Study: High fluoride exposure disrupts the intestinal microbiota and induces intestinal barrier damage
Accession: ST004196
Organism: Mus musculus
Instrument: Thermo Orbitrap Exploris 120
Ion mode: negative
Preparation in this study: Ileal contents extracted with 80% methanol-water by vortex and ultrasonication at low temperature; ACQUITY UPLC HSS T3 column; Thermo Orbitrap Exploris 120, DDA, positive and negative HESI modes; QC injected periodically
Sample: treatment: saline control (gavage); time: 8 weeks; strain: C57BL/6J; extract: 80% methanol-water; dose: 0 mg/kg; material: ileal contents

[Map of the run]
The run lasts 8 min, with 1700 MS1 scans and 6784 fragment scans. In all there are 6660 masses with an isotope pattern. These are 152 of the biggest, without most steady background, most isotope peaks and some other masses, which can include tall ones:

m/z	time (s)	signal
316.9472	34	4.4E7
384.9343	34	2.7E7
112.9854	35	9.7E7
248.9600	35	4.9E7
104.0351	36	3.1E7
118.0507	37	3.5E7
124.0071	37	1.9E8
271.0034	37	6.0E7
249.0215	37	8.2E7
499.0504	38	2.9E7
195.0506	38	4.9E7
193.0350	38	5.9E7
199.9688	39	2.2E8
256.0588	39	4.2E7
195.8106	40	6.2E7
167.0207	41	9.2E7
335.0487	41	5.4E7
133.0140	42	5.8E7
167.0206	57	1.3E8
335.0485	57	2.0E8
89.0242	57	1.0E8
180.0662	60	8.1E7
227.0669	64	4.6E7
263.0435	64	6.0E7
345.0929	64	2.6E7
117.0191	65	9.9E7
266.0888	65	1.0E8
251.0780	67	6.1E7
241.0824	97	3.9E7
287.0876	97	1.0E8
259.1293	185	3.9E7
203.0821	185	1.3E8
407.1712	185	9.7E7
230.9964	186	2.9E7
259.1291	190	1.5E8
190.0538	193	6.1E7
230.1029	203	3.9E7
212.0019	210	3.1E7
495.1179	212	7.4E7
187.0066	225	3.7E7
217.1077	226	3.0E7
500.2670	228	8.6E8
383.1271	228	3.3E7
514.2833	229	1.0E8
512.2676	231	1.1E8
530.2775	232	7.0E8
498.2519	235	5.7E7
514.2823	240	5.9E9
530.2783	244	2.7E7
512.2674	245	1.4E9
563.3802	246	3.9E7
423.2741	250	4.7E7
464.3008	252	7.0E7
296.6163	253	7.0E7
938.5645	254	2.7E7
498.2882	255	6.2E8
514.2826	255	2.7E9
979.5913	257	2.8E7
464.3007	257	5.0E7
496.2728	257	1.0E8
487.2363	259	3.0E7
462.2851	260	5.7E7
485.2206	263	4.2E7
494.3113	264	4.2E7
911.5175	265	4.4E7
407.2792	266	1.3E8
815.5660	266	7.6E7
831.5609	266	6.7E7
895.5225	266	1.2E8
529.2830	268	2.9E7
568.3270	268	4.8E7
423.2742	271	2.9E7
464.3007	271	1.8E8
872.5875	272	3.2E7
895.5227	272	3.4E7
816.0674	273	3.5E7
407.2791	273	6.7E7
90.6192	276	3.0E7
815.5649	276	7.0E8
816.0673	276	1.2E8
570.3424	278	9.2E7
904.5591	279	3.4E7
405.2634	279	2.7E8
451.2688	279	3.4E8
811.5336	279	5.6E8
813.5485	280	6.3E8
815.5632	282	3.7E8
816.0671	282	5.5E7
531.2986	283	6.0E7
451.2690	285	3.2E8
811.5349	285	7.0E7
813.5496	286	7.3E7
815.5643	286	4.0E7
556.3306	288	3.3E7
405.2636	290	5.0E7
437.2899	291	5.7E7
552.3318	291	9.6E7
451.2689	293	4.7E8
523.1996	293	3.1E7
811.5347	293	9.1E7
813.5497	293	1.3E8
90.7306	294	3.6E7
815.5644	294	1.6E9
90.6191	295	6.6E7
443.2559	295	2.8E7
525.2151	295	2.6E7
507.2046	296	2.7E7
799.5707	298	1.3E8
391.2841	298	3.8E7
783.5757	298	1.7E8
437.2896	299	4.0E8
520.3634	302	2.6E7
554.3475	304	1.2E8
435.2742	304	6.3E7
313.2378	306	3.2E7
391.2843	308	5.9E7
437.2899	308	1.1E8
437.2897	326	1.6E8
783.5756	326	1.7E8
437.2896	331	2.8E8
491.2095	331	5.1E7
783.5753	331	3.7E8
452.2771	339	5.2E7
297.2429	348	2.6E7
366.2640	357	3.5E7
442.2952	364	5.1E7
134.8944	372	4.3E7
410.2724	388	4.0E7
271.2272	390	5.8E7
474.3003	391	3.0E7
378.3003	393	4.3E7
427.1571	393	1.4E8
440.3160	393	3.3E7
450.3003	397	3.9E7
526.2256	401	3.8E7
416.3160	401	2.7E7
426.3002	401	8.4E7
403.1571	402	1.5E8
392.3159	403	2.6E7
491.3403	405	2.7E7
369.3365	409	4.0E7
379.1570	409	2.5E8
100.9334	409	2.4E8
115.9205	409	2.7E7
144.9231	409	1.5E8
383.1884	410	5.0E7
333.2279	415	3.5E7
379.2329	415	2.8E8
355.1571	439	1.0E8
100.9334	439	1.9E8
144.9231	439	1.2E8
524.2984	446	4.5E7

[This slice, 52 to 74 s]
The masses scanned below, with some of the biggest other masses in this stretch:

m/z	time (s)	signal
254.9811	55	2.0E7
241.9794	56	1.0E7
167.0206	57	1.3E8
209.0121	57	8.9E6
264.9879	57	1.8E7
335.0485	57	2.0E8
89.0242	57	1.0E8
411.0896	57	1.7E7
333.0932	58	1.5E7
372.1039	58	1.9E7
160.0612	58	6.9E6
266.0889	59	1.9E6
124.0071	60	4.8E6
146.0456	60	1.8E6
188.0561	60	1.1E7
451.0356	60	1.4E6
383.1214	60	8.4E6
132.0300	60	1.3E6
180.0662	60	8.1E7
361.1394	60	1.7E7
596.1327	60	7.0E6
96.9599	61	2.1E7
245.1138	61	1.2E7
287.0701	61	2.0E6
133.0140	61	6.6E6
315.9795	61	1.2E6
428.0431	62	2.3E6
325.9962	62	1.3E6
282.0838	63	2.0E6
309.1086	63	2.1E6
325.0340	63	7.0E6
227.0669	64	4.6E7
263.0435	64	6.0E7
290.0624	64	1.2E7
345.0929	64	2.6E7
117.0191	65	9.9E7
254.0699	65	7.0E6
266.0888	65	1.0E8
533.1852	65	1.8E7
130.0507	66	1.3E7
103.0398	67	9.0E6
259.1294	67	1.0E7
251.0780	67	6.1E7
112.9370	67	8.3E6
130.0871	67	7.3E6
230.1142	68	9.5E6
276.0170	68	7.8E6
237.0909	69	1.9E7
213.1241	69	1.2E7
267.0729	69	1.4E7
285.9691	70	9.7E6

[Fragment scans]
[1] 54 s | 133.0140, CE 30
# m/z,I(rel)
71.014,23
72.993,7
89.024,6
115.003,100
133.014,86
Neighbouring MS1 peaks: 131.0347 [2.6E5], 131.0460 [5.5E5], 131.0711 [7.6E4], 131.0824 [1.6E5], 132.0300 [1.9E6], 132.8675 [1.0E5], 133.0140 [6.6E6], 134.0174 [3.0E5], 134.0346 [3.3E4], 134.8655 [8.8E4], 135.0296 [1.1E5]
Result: Putatively Malic acid (C4H6O5, [M-H]-): OC(CC(=O)O)C(=O)O. (Organic acids and derivatives > Hydroxy acids and derivatives).
Peak assignments:
  133.014 C4H5O5- (precursor)
  115.003 C4H3O4- loss of H2O
  89.024 C3H5O3- loss of CO2
  72.993 C2HO3- loss of C2H4O2
  71.014 C3H3O2- loss of CH2O3

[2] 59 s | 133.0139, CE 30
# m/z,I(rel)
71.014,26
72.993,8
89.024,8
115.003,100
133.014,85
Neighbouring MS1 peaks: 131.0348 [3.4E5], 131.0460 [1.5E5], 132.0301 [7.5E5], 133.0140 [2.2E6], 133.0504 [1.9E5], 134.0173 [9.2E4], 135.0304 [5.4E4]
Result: [M-H]-, C4H6O5, O=C(O)CC(O)C(=O)O, Malic acid [level 2]. (Hydroxy acids and derivatives).
Peak assignments:
  133.014 C4H5O5- (precursor)
  115.003 C4H3O4- loss of H2O
  89.024 C3H5O3- loss of CO2
  72.993 C2HO3- loss of C2H4O2
  71.014 C3H3O2- loss of CH2O3

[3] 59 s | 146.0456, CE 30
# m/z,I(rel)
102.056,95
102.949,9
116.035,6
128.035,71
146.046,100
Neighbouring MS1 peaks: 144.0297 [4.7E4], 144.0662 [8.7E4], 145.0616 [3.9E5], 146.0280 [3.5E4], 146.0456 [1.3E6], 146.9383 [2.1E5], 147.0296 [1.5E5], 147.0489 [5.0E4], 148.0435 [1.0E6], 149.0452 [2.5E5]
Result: Composition C5H8NO4-; not identified further. Likely class: Carboxylic acids and derivatives. Possibly formed in the source.
Peak assignments:
  146.046 C5H8NO4- (precursor)
  128.035 C5H6NO3- loss of H2O
  116.035 C4H6NO3- loss of CH2O
  102.056 C4H8NO2- loss of CO2

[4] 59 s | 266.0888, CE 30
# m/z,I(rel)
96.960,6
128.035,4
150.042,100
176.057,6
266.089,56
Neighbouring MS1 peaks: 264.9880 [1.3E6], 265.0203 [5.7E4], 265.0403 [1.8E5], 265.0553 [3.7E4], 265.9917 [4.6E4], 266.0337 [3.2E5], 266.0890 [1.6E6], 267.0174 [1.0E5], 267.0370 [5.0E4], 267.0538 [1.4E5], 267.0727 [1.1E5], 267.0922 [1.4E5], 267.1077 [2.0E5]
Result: [M-H]- of C10H13N5O4, probably 2'-Deoxyguanosine, N=c1nc(O)c2ncn(C3CC(O)C(CO)O3)c2[nH]1. Likely class: Purine nucleosides.
Peak assignments:
  266.089 C10H12N5O4- (precursor)
  176.057 C7H6N5O- loss of C3H6O3
  150.042 C5H4N5O-
  128.035 C5H6NO3-
Candidates for C10H13N5O4 [M-H]-, with the chance of each:
  2'-Deoxyguanosine, N=c1nc(O)c2ncn(C3CC(O)C(CO)O3)c2[nH]1, p=0.79
  not listed, p=0.21

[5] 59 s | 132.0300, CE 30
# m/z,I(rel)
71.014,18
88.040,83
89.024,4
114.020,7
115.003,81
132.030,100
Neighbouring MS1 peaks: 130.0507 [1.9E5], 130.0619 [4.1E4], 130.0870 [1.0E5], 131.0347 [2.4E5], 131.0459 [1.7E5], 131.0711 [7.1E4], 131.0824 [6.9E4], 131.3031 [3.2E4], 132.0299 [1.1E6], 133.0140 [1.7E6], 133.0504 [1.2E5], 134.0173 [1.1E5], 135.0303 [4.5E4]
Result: Composition C4H6NO4-; not identified further. Likely class: Carboxylic acids and derivatives.
Peak assignments:
  132.030 C4H6NO4- (precursor)
  115.003 C4H3O4- loss of NH3
  114.020 C4H4NO3- loss of H2O
  89.024 C3H5O3- loss of HNCO
  88.040 C3H6NO2- loss of CO2
  71.014 C3H3O2- loss of CH3NO2

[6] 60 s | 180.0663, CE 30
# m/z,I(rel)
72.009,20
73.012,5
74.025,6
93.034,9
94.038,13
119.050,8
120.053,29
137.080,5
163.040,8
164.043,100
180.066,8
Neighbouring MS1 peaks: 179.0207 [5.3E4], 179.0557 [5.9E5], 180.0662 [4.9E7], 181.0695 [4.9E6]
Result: Composition C9H10NO3-; not identified further. Some main peaks are unassigned, so the spectrum may be mixed.

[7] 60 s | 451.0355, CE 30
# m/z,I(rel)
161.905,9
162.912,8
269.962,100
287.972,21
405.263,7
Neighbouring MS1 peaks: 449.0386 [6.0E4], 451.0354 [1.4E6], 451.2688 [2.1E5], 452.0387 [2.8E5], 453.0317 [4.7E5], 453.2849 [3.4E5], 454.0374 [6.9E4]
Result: Likely inorganic or metal-containing ion.

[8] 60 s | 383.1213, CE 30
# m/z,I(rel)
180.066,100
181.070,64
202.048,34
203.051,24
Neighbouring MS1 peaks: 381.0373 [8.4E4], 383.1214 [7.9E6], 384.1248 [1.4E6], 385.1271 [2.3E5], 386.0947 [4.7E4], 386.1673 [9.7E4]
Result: Elutes with scan 6, and the two masses fit one molecule, C9H11NO3, as [M-H]- there and [2M+Na-2H]- here. The ion is then C18H20N2NaO6-.
Peak assignments:
  202.048 C9H9NNaO3-
  180.066 C9H10NO3-

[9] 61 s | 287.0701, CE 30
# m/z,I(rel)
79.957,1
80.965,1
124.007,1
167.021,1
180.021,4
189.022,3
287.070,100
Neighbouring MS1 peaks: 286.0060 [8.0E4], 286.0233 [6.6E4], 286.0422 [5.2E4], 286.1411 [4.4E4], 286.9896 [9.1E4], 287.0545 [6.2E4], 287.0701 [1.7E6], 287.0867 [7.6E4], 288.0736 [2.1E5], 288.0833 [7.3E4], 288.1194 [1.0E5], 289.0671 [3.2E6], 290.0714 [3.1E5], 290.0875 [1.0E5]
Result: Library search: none. Tentative formulas, best first: C11H15N2O5S-, score 0.87; C14H12ClN4O-, score 0.13. Top candidate: [M-H]- of C11H16N2O5S. Under C11H15N2O5S-: fragments: 189.022 C7H9O4S-, 124.007 C2H6NO3S-, 80.965 HO3S-.

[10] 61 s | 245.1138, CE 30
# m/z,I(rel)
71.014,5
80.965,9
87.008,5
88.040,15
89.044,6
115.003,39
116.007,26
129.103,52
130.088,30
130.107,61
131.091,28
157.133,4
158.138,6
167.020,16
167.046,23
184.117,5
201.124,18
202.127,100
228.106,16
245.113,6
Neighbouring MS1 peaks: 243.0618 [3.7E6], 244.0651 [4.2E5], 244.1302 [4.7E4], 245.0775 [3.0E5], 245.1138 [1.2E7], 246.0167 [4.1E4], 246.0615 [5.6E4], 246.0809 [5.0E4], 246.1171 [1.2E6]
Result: Tentative composition C10H17N2O5-. Some main peaks are unassigned, so the spectrum may be mixed.

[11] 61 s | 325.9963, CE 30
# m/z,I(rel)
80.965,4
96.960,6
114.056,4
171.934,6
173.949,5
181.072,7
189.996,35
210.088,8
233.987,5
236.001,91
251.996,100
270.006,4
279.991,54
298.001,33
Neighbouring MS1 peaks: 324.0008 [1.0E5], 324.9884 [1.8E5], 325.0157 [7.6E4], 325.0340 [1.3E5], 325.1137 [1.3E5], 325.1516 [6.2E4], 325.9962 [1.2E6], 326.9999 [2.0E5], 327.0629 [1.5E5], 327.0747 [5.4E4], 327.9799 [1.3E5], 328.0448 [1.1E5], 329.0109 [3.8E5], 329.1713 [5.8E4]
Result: Probably not a sample metabolite as such: iron adduct ion, FeC11H12NO7-.

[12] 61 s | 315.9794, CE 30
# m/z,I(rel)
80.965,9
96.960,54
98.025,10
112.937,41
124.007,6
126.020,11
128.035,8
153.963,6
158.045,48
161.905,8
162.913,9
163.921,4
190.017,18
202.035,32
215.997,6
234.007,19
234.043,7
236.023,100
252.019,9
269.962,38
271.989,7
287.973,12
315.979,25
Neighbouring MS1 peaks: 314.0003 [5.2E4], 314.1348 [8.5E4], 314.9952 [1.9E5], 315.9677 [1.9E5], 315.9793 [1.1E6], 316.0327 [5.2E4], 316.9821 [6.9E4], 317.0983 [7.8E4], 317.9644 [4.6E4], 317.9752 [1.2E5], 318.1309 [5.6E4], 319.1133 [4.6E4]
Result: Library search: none. Tentative formulas, best first: C7H10NO9S2-, score 0.33. Losses from the precursor: SO3 to 236.023.

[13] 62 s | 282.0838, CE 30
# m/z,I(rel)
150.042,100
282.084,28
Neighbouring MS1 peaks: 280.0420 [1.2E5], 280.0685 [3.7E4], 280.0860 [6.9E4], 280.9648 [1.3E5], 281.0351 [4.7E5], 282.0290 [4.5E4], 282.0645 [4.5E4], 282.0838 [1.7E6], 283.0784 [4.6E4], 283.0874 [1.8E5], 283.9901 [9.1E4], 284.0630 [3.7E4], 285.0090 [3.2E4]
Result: Tentatively Guanosine, Nc1nc2c(ncn2C2OC(CO)C(O)C2O)c(=O)[nH]1 (C10H13N5O5, [M-H]-). Likely class: Purine nucleosides.
Peak assignments:
  282.084 C10H12N5O5- (precursor)
  150.042 C5H4N5O-
Candidates for C10H13N5O5 [M-H]-, with the chance of each:
  Guanosine, Nc1nc2c(ncn2C2OC(CO)C(O)C2O)c(=O)[nH]1, p=0.65
  Crotonoside, Nc1nc(O)nc2c1ncn2C1OC(CO)C(O)C1O, p=0.06
  not listed, p=0.29

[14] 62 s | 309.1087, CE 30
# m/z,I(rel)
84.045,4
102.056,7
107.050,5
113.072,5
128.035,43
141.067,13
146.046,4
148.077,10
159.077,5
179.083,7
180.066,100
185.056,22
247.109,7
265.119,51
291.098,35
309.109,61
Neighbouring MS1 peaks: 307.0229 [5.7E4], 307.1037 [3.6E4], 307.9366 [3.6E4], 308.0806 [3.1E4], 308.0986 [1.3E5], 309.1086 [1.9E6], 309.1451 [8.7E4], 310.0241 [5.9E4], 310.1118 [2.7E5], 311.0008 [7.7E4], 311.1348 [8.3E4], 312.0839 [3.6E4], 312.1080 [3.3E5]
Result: Likely tyrosylglutamic acid, NC(Cc1ccc(O)cc1)C(=O)NC(CCC(=O)O)C(=O)O or a close isomer (C14H18N2O6, [M-H]-). Likely class: Carboxylic acids and derivatives.
Peak assignments:
  309.109 C14H17N2O6- (precursor)
  291.098 C14H15N2O5- loss of H2O
  265.119 C13H17N2O4- loss of CO2
  247.109 C13H15N2O3- loss of CH2O3
  185.056 C7H9N2O4-
  180.066 C9H10NO3-
  179.083 C9H11N2O2-
  159.077 C6H11N2O3-
  148.077 C9H10NO-
  146.046 C5H8NO4-
  141.067 C6H9N2O2-
  128.035 C5H6NO3-
  113.072 C5H9N2O-
  107.050 C7H7O-
  102.056 C4H8NO2-
  84.045 C4H6NO-

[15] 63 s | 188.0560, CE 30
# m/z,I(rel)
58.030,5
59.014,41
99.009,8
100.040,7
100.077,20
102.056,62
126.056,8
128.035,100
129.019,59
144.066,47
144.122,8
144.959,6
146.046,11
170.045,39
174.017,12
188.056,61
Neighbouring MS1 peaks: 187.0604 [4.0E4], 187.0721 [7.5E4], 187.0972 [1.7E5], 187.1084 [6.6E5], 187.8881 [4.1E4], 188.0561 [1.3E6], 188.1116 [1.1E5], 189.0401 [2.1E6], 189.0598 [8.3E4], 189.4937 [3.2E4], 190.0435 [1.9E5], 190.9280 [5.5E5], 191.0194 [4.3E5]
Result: Neutral formula C7H11NO5 ([M-H]-); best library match N-acetyl-dl-glutamic acid, SMILES CC(O)=NC(CCC(=O)O)C(=O)O. Class: Organic acids and derivatives / Carboxylic acids and derivatives.
Peak assignments:
  188.056 C7H10NO5- (precursor)
  170.045 C7H8NO4- loss of H2O
  146.046 C5H8NO4- loss of C2H2O
  144.066 C6H10NO3- loss of CO2
  128.035 C5H6NO3- loss of C2H4O2
  126.056 C6H8NO2- loss of CH2O3
  102.056 C4H8NO2- loss of C3H2O3
  100.077 C5H10NO- loss of C2O4
  100.040 C4H6NO2- loss of C3H4O3
  59.014 C2H3O2- acetate or sugar cross-ring ion
  58.030 C2H4NO-

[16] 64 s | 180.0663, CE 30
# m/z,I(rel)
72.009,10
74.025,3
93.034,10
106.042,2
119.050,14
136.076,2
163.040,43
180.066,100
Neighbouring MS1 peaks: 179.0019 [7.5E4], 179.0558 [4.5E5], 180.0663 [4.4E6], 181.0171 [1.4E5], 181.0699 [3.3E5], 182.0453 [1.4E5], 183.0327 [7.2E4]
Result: [M-H]- of Tyrosine (C9H11NO3); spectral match. OC(=O)C(N)Cc1ccc(O)cc1. Belongs to Organic acids and derivatives / Carboxylic acids and derivatives.
Peak assignments:
  180.066 C9H10NO3- (precursor)
  163.040 C9H7O3- loss of NH3
  136.076 C8H10NO- loss of CO2
  119.050 C8H7O- loss of CH3NO2
  93.034 C6H5O- loss of C3H5NO2
  74.025 C2H4NO2- glycinate
  72.009 C2H2NO2-

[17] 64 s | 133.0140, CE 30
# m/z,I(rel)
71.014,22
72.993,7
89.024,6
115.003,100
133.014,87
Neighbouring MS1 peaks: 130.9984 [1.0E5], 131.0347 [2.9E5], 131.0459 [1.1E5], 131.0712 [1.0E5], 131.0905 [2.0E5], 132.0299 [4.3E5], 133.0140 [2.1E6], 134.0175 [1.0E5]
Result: Malic acid, C4H6O5, [M-H]-, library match (level 2). SMILES O=C(O)CC(O)C(=O)O. Class: Organic acids and derivatives / Hydroxy acids and derivatives.
Peak assignments:
  133.014 C4H5O5- (precursor)
  115.003 C4H3O4- loss of H2O
  89.024 C3H5O3- loss of CO2
  72.993 C2HO3- loss of C2H4O2
  71.014 C3H3O2- loss of CH2O3

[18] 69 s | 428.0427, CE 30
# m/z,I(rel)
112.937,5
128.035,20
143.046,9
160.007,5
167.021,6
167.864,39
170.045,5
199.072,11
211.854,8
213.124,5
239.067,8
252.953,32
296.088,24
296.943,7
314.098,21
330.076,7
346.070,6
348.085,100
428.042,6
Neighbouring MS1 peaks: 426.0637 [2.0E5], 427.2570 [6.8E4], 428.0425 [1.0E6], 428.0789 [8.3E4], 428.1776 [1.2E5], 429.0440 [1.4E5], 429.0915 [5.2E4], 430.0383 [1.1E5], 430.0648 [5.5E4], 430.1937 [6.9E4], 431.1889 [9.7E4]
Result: C12H18N3O10S2-; most likely C12H19N3O10S2 as [M-H]-. No structure assigned.

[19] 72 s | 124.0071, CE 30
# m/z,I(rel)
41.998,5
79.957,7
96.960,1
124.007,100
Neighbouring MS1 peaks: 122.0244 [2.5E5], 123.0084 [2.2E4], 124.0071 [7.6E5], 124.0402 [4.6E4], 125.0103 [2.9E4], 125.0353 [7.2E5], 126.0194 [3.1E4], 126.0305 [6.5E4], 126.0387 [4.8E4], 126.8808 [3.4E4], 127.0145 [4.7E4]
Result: C2H6NO3S-; most likely C2H7NO3S as [M-H]-. No structure assigned.
Peak assignments:
  124.007 C2H6NO3S- (precursor)
  41.998 CNO-
Candidates for C2H7NO3S [M-H]-, with the chance of each:
  Taurine, NCCS(=O)(=O)O, p=0.22
  not listed, p=0.78

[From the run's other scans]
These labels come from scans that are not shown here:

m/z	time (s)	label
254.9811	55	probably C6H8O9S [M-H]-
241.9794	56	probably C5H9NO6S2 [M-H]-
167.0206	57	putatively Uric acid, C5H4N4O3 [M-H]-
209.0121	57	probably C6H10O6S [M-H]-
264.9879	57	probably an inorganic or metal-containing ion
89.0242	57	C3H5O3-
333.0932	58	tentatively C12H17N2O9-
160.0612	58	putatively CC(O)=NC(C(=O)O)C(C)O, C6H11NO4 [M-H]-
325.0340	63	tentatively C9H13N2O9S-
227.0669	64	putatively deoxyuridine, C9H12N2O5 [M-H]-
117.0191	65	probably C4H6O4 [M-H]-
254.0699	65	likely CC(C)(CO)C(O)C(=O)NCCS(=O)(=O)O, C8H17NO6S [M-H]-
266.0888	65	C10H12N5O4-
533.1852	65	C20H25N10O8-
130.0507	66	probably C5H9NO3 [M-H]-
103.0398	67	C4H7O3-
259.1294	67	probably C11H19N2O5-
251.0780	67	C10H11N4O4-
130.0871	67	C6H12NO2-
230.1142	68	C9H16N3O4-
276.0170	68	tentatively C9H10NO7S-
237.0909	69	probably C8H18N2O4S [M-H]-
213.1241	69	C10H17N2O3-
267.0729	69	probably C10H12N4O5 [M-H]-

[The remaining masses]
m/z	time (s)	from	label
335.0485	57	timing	probably [2M-H]- of the molecule that gives 167.0206 (putatively Uric acid)
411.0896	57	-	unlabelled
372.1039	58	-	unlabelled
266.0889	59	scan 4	likely 2'-Deoxyguanosine, C10H13N5O4 [M-H]-
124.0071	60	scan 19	probably C2H7NO3S [M-H]-
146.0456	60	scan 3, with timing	C5H8NO4-, probably an in-source fragment of the molecule that gives 188.0561 (putatively N-acetyl-dl-glutamic acid)
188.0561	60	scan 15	putatively N-acetyl-dl-glutamic acid, C7H11NO5 [M-H]-
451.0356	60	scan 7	probably an inorganic or metal-containing ion
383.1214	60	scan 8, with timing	probably [2M+Na-2H]- of the molecule that gives 180.0662 (putatively Tyrosine)
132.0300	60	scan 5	C4H6NO4-
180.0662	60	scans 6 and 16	putatively Tyrosine, C9H11NO3 [M-H]-
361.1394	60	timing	probably [2M-H]- of the molecule that gives 180.0662 (putatively Tyrosine)
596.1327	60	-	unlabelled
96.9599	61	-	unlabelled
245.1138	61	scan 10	tentatively C10H17N2O5- (the spectrum may be mixed)
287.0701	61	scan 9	unlabelled
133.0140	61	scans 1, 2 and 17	putatively Malic acid, C4H6O5 [M-H]-
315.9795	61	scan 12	unlabelled
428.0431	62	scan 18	probably C12H19N3O10S2 [M-H]-
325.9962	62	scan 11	probably an iron adduct ion
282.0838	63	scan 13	tentatively Guanosine, C10H13N5O5 [M-H]-
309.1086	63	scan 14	likely tyrosylglutamic acid or an isomer, C14H18N2O6 [M-H]-
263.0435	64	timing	probably [M+Cl]- of the molecule that gives 227.0669 (putatively deoxyuridine)
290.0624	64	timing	probably [M+NO3]- of the molecule that gives 227.0669 (putatively deoxyuridine)
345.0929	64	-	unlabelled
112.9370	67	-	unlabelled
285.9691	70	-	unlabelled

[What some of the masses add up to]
- At 57 s, 2 masses probably come from one molecule, putatively Uric acid (C5H4N4O3): 167.0206 [M-H]- and 335.0485 [2M-H]-.
- At 60 s, 2 masses probably come from one molecule, putatively N-acetyl-dl-glutamic acid (C7H11NO5): 188.0561 [M-H]- and 146.0456 fragment.
- At 60 s, 3 masses probably come from one molecule, putatively Tyrosine (C9H11NO3): 180.0662 [M-H]-, 361.1394 [2M-H]- and 383.1214 [2M+Na-2H]-.
- At 64 s, 3 masses probably come from one molecule, putatively deoxyuridine (C9H12N2O5): 227.0669 [M-H]-, 263.0435 [M+Cl]- and 290.0624 [M+NO3]-.